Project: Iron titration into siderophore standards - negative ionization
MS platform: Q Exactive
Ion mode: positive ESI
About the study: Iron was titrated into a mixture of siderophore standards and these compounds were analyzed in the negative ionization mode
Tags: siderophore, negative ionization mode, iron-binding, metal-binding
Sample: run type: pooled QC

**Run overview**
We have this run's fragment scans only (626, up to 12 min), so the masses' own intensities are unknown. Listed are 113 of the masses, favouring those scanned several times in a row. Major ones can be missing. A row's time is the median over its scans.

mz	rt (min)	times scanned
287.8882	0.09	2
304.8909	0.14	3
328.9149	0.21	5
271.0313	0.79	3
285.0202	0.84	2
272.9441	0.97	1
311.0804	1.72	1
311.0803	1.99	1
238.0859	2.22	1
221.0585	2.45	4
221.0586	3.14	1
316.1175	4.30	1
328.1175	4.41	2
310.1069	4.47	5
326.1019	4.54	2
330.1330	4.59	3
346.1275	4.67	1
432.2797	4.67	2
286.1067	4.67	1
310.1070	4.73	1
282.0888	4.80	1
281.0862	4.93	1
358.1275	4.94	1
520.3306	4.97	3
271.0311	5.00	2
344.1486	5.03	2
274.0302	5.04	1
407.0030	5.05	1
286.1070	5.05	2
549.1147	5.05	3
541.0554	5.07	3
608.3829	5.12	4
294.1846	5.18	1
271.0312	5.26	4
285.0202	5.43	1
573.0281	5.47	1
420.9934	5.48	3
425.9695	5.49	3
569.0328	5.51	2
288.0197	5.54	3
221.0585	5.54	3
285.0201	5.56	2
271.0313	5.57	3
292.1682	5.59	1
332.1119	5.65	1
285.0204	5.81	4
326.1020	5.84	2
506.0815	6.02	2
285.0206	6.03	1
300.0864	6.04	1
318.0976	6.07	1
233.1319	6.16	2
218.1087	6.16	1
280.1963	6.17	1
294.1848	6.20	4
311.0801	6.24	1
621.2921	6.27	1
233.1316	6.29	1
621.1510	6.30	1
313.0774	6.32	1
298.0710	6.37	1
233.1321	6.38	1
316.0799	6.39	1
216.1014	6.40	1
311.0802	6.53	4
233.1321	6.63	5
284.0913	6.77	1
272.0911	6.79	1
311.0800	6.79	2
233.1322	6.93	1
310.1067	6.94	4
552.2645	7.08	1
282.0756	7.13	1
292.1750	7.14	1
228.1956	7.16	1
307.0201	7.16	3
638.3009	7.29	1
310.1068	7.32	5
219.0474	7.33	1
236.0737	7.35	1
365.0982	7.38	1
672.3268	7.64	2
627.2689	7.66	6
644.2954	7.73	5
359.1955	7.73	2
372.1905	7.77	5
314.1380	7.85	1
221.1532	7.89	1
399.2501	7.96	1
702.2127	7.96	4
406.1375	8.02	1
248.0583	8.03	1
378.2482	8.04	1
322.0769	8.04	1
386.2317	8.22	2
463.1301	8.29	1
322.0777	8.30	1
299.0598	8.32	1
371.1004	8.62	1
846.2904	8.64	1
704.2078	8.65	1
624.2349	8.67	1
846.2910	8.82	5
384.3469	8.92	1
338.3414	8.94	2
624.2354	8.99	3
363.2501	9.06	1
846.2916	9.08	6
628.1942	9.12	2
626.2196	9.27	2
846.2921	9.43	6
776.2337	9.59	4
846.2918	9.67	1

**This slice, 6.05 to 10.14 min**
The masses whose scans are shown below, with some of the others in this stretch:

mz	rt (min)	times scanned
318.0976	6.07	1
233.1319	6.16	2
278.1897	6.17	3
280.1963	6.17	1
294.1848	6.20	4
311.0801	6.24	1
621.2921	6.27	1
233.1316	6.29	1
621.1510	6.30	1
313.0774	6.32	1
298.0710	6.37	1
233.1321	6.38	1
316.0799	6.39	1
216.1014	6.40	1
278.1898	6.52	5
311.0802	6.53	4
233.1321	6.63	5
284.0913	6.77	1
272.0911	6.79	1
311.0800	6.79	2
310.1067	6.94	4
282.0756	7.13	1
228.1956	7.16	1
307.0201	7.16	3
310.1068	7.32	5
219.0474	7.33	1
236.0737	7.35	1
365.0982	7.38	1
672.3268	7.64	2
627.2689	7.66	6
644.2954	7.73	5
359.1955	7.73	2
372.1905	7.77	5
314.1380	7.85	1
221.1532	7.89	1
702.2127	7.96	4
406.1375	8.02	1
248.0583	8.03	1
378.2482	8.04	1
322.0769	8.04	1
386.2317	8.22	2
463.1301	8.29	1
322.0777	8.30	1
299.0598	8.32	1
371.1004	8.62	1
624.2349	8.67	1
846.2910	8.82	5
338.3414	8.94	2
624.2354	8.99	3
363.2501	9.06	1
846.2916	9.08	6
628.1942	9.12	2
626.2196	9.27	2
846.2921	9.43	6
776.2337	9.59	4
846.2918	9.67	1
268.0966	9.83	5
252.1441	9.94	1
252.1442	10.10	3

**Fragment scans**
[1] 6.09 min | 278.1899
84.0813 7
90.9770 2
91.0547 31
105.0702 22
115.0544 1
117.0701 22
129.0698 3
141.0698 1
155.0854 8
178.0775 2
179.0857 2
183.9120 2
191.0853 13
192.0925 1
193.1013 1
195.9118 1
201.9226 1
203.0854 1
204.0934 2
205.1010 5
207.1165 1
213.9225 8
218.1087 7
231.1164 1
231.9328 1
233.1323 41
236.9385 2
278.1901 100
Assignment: [M+H]+ of Amitriptyline (C20H23N); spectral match. CN(C)CCC=C1c2ccccc2CCc2ccccc21.
Peak assignments: 278.1901 C20H24N+ precursor; 233.1323 C18H17+ (loss of C2H7N); 218.1087 C17H14+•; 207.1165 C16H15+ (piece *C=C1c2ccccc2CCc2ccccc21); 205.1010 C16H13+ (piece *C=C1c2ccccc2CCc2ccccc21); 193.1013 C15H13+ (loss of C5H11N); 191.0853 C15H11+ (loss of C5H13N); 179.0857 C14H11+ (loss of C6H13N); 155.0854 C12H11+; 141.0698 C11H9+; 129.0698 C10H9+; 117.0701 C9H9+; 115.0544 C9H7+; 105.0702 C8H9+; 91.0547 C7H7+ benzyl/tropylium; 84.0813 C5H10N+

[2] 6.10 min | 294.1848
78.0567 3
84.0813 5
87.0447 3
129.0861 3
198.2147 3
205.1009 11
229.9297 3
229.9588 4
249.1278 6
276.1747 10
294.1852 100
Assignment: Composition C20H24NO+; not identified further. Estimated probability 1.00.
Structure candidates, most likely first: E-10-Hydroxyamitriptyline, CN(C)CCC=C1c2ccccc2CC(O)c2ccccc21 as [M+H]+ 0.45; CN(C)CCCC1(O)c2ccccc2C=Cc2ccccc21 as [M+H]+ 0.04; CN(C)CCCC1(O)c2ccccc2CC(O)c2ccccc21 as [M+H-H2O]+ (in silico) 0.03; something else 0.48
Peak assignments: 294.1852 C20H24NO+ precursor; 276.1747 C20H22N+ (loss of H2O); 249.1278 C18H17O+ (loss of C2H7N); 205.1009 C16H13+ (loss of C4H11NO); 84.0813 C5H10N+

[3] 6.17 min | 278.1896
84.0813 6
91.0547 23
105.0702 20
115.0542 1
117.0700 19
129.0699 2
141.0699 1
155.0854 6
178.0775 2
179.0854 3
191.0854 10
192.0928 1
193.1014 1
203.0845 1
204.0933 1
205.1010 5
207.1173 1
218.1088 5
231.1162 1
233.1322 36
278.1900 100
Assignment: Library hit: Amitriptyline; C20H23N; [M+H]+; C1Cc2ccccc2C(=CCCN(C)C)c2ccccc21. (Benzenoids / Dibenzocycloheptenes).
Peak assignments: 278.1900 C20H24N+ precursor; 233.1322 C18H17+ (loss of C2H7N); 218.1088 C17H14+•; 207.1173 C16H15+ (piece *C=C1c2ccccc2CCc2ccccc21); 205.1010 C16H13+ (piece *C=C1c2ccccc2CCc2ccccc21); 193.1014 C15H13+ (loss of C5H11N); 191.0854 C15H11+ (loss of C5H13N); 179.0854 C14H11+ (loss of C6H13N); 155.0854 C12H11+; 141.0699 C11H9+; 129.0699 C10H9+; 117.0700 C9H9+; 115.0542 C9H7+; 105.0702 C8H9+; 91.0547 C7H7+ benzyl/tropylium; 84.0813 C5H10N+

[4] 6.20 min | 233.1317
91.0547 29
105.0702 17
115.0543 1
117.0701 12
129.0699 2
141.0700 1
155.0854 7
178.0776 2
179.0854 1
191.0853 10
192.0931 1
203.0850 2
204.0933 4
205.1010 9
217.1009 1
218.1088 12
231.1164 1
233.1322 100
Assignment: Composition C18H17+; not identified further. Estimated probability 1.00.
Peak assignments: 233.1322 C18H17+ precursor; 218.1088 C17H14+•; 205.1010 C16H13+ (loss of C2H4); 204.0933 C16H12+•; 203.0850 C16H11+ (loss of C2H6); 191.0853 C15H11+ (loss of C3H6); 155.0854 C12H11+ (loss of C6H6); 141.0700 C11H9+ (loss of C7H8); 129.0699 C10H9+; 117.0701 C9H9+; 105.0702 C8H9+; 91.0547 C7H7+

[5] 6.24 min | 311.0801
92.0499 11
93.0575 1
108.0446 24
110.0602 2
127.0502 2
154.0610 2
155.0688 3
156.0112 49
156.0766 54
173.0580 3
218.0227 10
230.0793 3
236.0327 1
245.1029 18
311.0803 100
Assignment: Neutral formula C12H14N4O4S ([M+H]+); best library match Sulfadimethoxine, SMILES COc1nc(NS(=O)(=O)c2ccc(N)cc2)cc(OC)n1. Class: Benzenoids > Benzene and substituted derivatives.
Peak assignments: 311.0803 C12H15N4O4S+ precursor; 245.1029 C12H13N4O2+ (loss of H2O2S); 218.0227 C6H8N3O4S+ (piece *S(=O)(=O)Nc1cc(OC)nc(OC)n1); 156.0766 C6H10N3O2+ (piece *Nc1cc(OC)nc(OC)n1); 156.0112 C6H6NO2S+ (piece *S(=O)(=O)c1ccc(N)cc1); 154.0610 C6H8N3O2+ (piece *Nc1cc(OC)nc(OC)n1); 127.0502 C5H7N2O2+; 110.0602 C6H8NO+; 108.0446 C6H6NO+; 92.0499 C6H6N+ (piece *c1ccc(N)cc1)

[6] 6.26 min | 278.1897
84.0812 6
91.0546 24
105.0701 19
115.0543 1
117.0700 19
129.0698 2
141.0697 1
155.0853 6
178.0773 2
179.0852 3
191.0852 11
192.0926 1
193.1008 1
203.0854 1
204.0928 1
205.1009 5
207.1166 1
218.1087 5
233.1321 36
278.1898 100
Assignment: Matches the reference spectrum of Amitriptyline. Formula C20H23N, ion [M+H]+, structure CN(C)CCC=C1c2ccccc2CCc2ccccc21.
Peak assignments: 278.1898 C20H24N+ precursor; 233.1321 C18H17+ (loss of C2H7N); 218.1087 C17H14+•; 207.1166 C16H15+ (piece *C=C1c2ccccc2CCc2ccccc21); 205.1009 C16H13+ (piece *C=C1c2ccccc2CCc2ccccc21); 193.1008 C15H13+ (loss of C5H11N); 191.0852 C15H11+ (loss of C5H13N); 179.0852 C14H11+ (loss of C6H13N); 155.0853 C12H11+; 141.0697 C11H9+; 129.0698 C10H9+; 117.0700 C9H9+; 115.0543 C9H7+; 105.0701 C8H9+; 91.0546 C7H7+ benzyl/tropylium; 84.0812 C5H10N+

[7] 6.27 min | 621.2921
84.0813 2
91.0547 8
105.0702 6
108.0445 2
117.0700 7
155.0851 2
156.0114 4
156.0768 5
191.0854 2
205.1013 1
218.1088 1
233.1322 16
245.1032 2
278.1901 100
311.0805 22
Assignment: No confident formula. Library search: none.

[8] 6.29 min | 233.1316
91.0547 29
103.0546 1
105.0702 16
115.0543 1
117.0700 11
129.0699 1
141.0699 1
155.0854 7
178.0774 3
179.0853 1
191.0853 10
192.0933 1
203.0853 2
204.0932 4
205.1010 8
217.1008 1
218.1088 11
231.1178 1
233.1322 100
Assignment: Composition C18H17+; not identified further. May be an in-source fragment. Estimated probability 1.00.
Peak assignments: 233.1322 C18H17+ precursor; 218.1088 C17H14+•; 205.1010 C16H13+ (loss of C2H4); 204.0932 C16H12+•; 203.0853 C16H11+ (loss of C2H6); 191.0853 C15H11+ (loss of C3H6); 155.0854 C12H11+ (loss of C6H6); 141.0699 C11H9+ (loss of C7H8); 129.0699 C10H9+; 117.0700 C9H9+; 105.0702 C8H9+; 91.0547 C7H7+

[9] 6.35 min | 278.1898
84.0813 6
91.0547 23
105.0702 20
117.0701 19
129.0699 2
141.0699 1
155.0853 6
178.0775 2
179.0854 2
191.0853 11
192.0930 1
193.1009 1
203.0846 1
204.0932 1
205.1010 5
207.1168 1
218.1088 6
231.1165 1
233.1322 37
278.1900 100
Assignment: Putatively Amitriptyline (C20H23N, [M+H]+): CN(C)CCC=C1c2ccccc2CCc2ccccc21.
Peak assignments: 278.1900 C20H24N+ precursor; 233.1322 C18H17+ (loss of C2H7N); 218.1088 C17H14+•; 207.1168 C16H15+ (piece *C=C1c2ccccc2CCc2ccccc21); 205.1010 C16H13+ (piece *C=C1c2ccccc2CCc2ccccc21); 193.1009 C15H13+ (loss of C5H11N); 191.0853 C15H11+ (loss of C5H13N); 179.0854 C14H11+ (loss of C6H13N); 155.0853 C12H11+; 141.0699 C11H9+; 129.0699 C10H9+; 117.0701 C9H9+; 105.0702 C8H9+; 91.0547 C7H7+ benzyl/tropylium; 84.0813 C5H10N+

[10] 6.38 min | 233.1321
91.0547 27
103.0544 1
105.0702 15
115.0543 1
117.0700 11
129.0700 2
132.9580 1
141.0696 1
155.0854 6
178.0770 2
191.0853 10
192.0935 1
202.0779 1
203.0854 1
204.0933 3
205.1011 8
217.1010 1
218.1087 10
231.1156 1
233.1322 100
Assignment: Composition C18H17+; not identified further. May be an in-source fragment. Estimated probability 1.00.
Peak assignments: 233.1322 C18H17+ precursor; 218.1087 C17H14+•; 205.1011 C16H13+ (loss of C2H4); 204.0933 C16H12+•; 203.0854 C16H11+ (loss of C2H6); 191.0853 C15H11+ (loss of C3H6); 155.0854 C12H11+ (loss of C6H6); 129.0700 C10H9+; 117.0700 C9H9+; 105.0702 C8H9+; 91.0547 C7H7+

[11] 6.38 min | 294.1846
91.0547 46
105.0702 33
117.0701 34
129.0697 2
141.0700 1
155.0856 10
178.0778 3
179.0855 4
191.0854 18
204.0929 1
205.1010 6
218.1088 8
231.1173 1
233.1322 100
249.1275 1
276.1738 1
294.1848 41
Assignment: Composition C20H24NO+; not identified further. Estimated probability 1.00. Likely class: Dibenzocycloheptenes.
Peak assignments: 294.1848 C20H24NO+ precursor; 233.1322 C18H17+ (loss of C2H7NO); 205.1010 C16H13+ (loss of C4H11NO); 191.0854 C15H11+; 155.0856 C12H11+; 117.0701 C9H9+; 105.0702 C8H9+; 91.0547 C7H7+

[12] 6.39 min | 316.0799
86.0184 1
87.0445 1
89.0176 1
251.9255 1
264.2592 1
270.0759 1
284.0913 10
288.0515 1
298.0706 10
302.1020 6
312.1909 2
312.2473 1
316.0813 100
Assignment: Precursor loses H2O to 298.0706. No confident formula. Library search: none.

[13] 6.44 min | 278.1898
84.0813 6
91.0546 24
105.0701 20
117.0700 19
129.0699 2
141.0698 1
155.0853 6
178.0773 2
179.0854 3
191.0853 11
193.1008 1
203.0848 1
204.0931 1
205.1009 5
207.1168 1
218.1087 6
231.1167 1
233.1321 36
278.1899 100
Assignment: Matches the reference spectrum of Amitriptyline. Formula C20H23N, ion [M+H]+, structure CN(C)CCC=C1c2ccccc2CCc2ccccc21. (Benzenoids > Dibenzocycloheptenes).
Peak assignments: 278.1899 C20H24N+ precursor; 233.1321 C18H17+ (loss of C2H7N); 218.1087 C17H14+•; 207.1168 C16H15+ (piece *C=C1c2ccccc2CCc2ccccc21); 205.1009 C16H13+ (piece *C=C1c2ccccc2CCc2ccccc21); 193.1008 C15H13+ (loss of C5H11N); 191.0853 C15H11+ (loss of C5H13N); 179.0854 C14H11+ (loss of C6H13N); 155.0853 C12H11+; 141.0698 C11H9+; 129.0699 C10H9+; 117.0700 C9H9+; 105.0701 C8H9+; 91.0546 C7H7+ benzyl/tropylium; 84.0813 C5H10N+

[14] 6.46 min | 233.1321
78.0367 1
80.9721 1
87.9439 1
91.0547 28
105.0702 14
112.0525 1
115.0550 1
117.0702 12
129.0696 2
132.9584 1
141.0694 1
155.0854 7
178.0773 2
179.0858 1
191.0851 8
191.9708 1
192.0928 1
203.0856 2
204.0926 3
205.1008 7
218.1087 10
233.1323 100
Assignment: Composition C18H17+; not identified further. Estimated probability 1.00.
Peak assignments: 233.1323 C18H17+ precursor; 218.1087 C17H14+•; 205.1008 C16H13+ (loss of C2H4); 203.0856 C16H11+ (loss of C2H6); 191.0851 C15H11+ (loss of C3H6); 179.0858 C14H11+ (loss of C4H6); 155.0854 C12H11+ (loss of C6H6); 141.0694 C11H9+ (loss of C7H8); 129.0696 C10H9+; 117.0702 C9H9+; 105.0702 C8H9+; 91.0547 C7H7+

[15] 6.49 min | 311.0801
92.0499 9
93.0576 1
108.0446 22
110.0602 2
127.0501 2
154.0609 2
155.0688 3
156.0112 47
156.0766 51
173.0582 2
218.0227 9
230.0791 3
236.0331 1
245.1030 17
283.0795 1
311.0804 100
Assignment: [M+H]+ of Sulfadimethoxine (C12H14N4O4S); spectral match. COc1cc(NS(=O)(=O)c2ccc(N)cc2)nc(OC)n1.
Peak assignments: 311.0804 C12H15N4O4S+ precursor; 245.1030 C12H13N4O2+ (loss of H2O2S); 218.0227 C6H8N3O4S+ (piece *S(=O)(=O)Nc1cc(OC)nc(OC)n1); 156.0766 C6H10N3O2+ (piece *Nc1cc(OC)nc(OC)n1); 156.0112 C6H6NO2S+ (piece *S(=O)(=O)c1ccc(N)cc1); 154.0609 C6H8N3O2+ (piece *Nc1cc(OC)nc(OC)n1); 127.0501 C5H7N2O2+; 110.0602 C6H8NO+; 108.0446 C6H6NO+; 92.0499 C6H6N+ (piece *c1ccc(N)cc1)

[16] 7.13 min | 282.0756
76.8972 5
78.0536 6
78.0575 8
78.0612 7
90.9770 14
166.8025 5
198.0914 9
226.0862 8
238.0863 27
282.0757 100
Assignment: Tentative composition C16H12NO4+. Estimated probability 0.72.
Peak assignments: 282.0757 C16H12NO4+ precursor; 238.0863 C15H12NO2+ (loss of CO2); 226.0862 C14H12NO2+ (loss of C2O2); 198.0914 C13H12NO+ (loss of C3O3)

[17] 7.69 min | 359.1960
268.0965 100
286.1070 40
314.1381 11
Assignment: Tentative composition C20H27N2O4+. Much of the strong signal is not assigned to this ion.

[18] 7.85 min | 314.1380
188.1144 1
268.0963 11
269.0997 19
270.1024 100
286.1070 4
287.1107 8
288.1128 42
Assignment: Composition C18H20NO4+; not identified further. Much of the strong signal is not assigned to this ion.

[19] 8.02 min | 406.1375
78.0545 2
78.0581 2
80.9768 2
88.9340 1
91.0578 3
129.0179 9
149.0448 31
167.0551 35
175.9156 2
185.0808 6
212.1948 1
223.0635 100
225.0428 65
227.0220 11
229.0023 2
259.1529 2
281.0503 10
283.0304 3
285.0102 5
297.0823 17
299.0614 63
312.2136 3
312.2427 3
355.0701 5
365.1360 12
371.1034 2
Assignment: Likely siloxane background ion. Estimated probability 0.95.

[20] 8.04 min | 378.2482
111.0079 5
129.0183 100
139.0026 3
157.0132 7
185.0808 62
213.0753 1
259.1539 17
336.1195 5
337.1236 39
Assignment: Likely Tributyl citrate, CCCCOC(=O)CC(O)(CC(=O)OCCCC)C(=O)OCCCC (C18H32O7, [M+NH4]+). Estimated probability 0.76.
Structure candidates for C18H32O7 [M+NH4]+, most likely first: Tributyl citrate, CCCCOC(=O)CC(O)(CC(=O)OCCCC)C(=O)OCCCC 0.76; tris(2-methylpropyl) 2-hydroxypropane-1,2,3-tricarboxylate, CC(C)COC(=O)CC(O)(CC(=O)OCC(C)C)C(=O)OCC(C)C 0.04; something else 0.20
Peak assignments: 259.1539 C13H23O5+; 185.0808 C9H13O4+; 157.0132 C6H5O5+; 129.0183 C5H5O4+; 111.0079 C5H3O3+

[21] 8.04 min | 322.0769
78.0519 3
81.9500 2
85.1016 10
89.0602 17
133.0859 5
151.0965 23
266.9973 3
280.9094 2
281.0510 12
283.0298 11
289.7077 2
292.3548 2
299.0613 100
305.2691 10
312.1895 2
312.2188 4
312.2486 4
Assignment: No confident formula. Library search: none.

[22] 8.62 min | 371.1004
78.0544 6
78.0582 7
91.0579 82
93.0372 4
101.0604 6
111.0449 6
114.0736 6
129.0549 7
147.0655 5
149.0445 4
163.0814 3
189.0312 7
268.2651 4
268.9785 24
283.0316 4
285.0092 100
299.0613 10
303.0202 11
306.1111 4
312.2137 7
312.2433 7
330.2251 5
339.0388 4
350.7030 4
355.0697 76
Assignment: No confident formula. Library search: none.

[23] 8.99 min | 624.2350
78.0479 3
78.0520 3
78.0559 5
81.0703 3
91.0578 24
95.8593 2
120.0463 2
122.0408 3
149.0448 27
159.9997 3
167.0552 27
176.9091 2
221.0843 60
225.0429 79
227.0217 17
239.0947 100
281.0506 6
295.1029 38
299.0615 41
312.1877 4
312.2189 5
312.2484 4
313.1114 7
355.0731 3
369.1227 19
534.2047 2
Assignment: Likely siloxane background ion. Estimated probability 0.95.

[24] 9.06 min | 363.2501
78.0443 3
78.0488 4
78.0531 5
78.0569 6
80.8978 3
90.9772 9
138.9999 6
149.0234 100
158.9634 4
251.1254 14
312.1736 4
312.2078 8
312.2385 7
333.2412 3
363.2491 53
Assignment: Ion C20H36NaO4+, likely [M+Na]+ of C20H36O4; structure open.

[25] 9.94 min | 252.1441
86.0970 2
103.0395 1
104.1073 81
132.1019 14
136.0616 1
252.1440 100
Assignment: Ion C10H22NO6+, likely [M]+ of C10H22NO6; structure open. Estimated probability 0.80.
Structure candidates for C10H22NO6 [M]+, most likely first: C[N+](C)(C)CCOC(=O)C(O)C(O)C(O)CO (in silico) 0.20; something else 0.80
Peak assignments: 252.1440 C10H22NO6+ precursor; 132.1019 C6H14NO2+; 104.1073 C5H14NO+

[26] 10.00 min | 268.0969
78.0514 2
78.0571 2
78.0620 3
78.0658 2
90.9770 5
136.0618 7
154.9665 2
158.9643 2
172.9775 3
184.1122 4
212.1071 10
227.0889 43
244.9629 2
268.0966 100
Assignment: Composition C16H14NO3+; not identified further.

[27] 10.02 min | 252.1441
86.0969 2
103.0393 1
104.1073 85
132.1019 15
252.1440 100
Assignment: Ion C10H22NO6+, likely [M]+ of C10H22NO6; structure open. Estimated probability 0.80.
Structure candidates for C10H22NO6 [M]+, most likely first: C[N+](C)(C)CCOC(=O)C(O)C(O)C(O)CO (in silico) 0.20; something else 0.80
Peak assignments: 252.1440 C10H22NO6+ precursor; 132.1019 C6H14NO2+; 104.1073 C5H14NO+

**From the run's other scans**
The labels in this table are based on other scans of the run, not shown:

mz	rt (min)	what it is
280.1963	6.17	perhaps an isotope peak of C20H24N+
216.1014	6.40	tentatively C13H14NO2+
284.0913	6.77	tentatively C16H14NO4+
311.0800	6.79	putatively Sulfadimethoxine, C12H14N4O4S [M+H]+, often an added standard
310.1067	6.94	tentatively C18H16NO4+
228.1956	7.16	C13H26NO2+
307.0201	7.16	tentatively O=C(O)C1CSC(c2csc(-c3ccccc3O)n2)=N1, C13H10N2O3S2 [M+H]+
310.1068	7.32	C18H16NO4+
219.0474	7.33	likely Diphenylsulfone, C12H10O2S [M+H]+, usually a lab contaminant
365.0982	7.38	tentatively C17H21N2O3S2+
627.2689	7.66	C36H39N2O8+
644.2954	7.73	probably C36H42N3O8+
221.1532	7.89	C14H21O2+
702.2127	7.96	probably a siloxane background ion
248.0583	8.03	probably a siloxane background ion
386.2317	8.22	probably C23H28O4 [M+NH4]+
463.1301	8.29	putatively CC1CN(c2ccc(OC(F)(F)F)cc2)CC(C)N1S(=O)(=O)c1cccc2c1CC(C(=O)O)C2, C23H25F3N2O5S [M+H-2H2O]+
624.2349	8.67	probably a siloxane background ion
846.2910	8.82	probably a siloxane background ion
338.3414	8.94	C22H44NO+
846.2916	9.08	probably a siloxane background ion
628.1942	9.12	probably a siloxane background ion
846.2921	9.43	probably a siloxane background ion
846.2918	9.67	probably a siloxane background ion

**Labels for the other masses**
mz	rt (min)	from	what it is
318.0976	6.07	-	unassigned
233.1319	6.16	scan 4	C18H17+
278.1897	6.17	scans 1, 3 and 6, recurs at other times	putatively Amitriptyline, C20H23N [M+H]+ (perhaps background, or a peak's tail)
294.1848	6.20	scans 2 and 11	C20H24NO+
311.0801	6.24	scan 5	putatively Sulfadimethoxine, C12H14N4O4S [M+H]+, often an added standard
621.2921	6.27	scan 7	unassigned
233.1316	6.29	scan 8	C18H17+
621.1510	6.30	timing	probably [2M+H]+ of the molecule that gives 311.0801 (putatively Sulfadimethoxine), often an added standard
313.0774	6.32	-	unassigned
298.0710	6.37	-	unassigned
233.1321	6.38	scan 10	C18H17+
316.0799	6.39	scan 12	unassigned
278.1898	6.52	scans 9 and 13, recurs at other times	putatively Amitriptyline, C20H23N [M+H]+ (perhaps background, or a peak's tail)
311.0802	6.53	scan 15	putatively Sulfadimethoxine, C12H14N4O4S [M+H]+, often an added standard
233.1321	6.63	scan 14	C18H17+
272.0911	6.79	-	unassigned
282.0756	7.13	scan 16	tentatively C16H12NO4+
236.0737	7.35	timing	probably [M+NH4]+ of the molecule that gives 219.0474 (likely Diphenylsulfone), usually a lab contaminant
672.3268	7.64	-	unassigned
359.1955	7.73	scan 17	tentatively C20H27N2O4+ (the spectrum may be mixed)
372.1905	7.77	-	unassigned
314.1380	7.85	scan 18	probably C18H20NO4+ (the spectrum may be mixed)
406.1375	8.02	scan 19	probably a siloxane background ion
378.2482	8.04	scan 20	likely Tributyl citrate, C18H32O7 [M+NH4]+, usually a lab contaminant
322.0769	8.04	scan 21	unassigned
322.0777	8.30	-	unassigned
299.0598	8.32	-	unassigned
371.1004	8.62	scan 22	unassigned
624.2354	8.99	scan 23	probably a siloxane background ion
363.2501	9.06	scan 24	probably C20H36O4 [M+Na]+
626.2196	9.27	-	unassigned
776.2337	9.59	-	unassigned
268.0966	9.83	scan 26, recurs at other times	probably C16H14NO3+ (perhaps background, or a peak's tail)
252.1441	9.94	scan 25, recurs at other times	probably C10H22NO6 [M]+ (perhaps background, or a peak's tail)
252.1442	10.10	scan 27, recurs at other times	probably C10H22NO6 [M]+ (perhaps background, or a peak's tail)

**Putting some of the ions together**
- At 6.24 min, 2 masses probably come from one molecule, putatively Sulfadimethoxine (C12H14N4O4S), often an added standard: 311.0801 [M+H]+ and 621.1510 [2M+H]+.
- At 7.33 min, 2 masses probably come from one molecule, likely Diphenylsulfone (C12H10O2S), usually a lab contaminant: 219.0474 [M+H]+ and 236.0737 [M+NH4]+.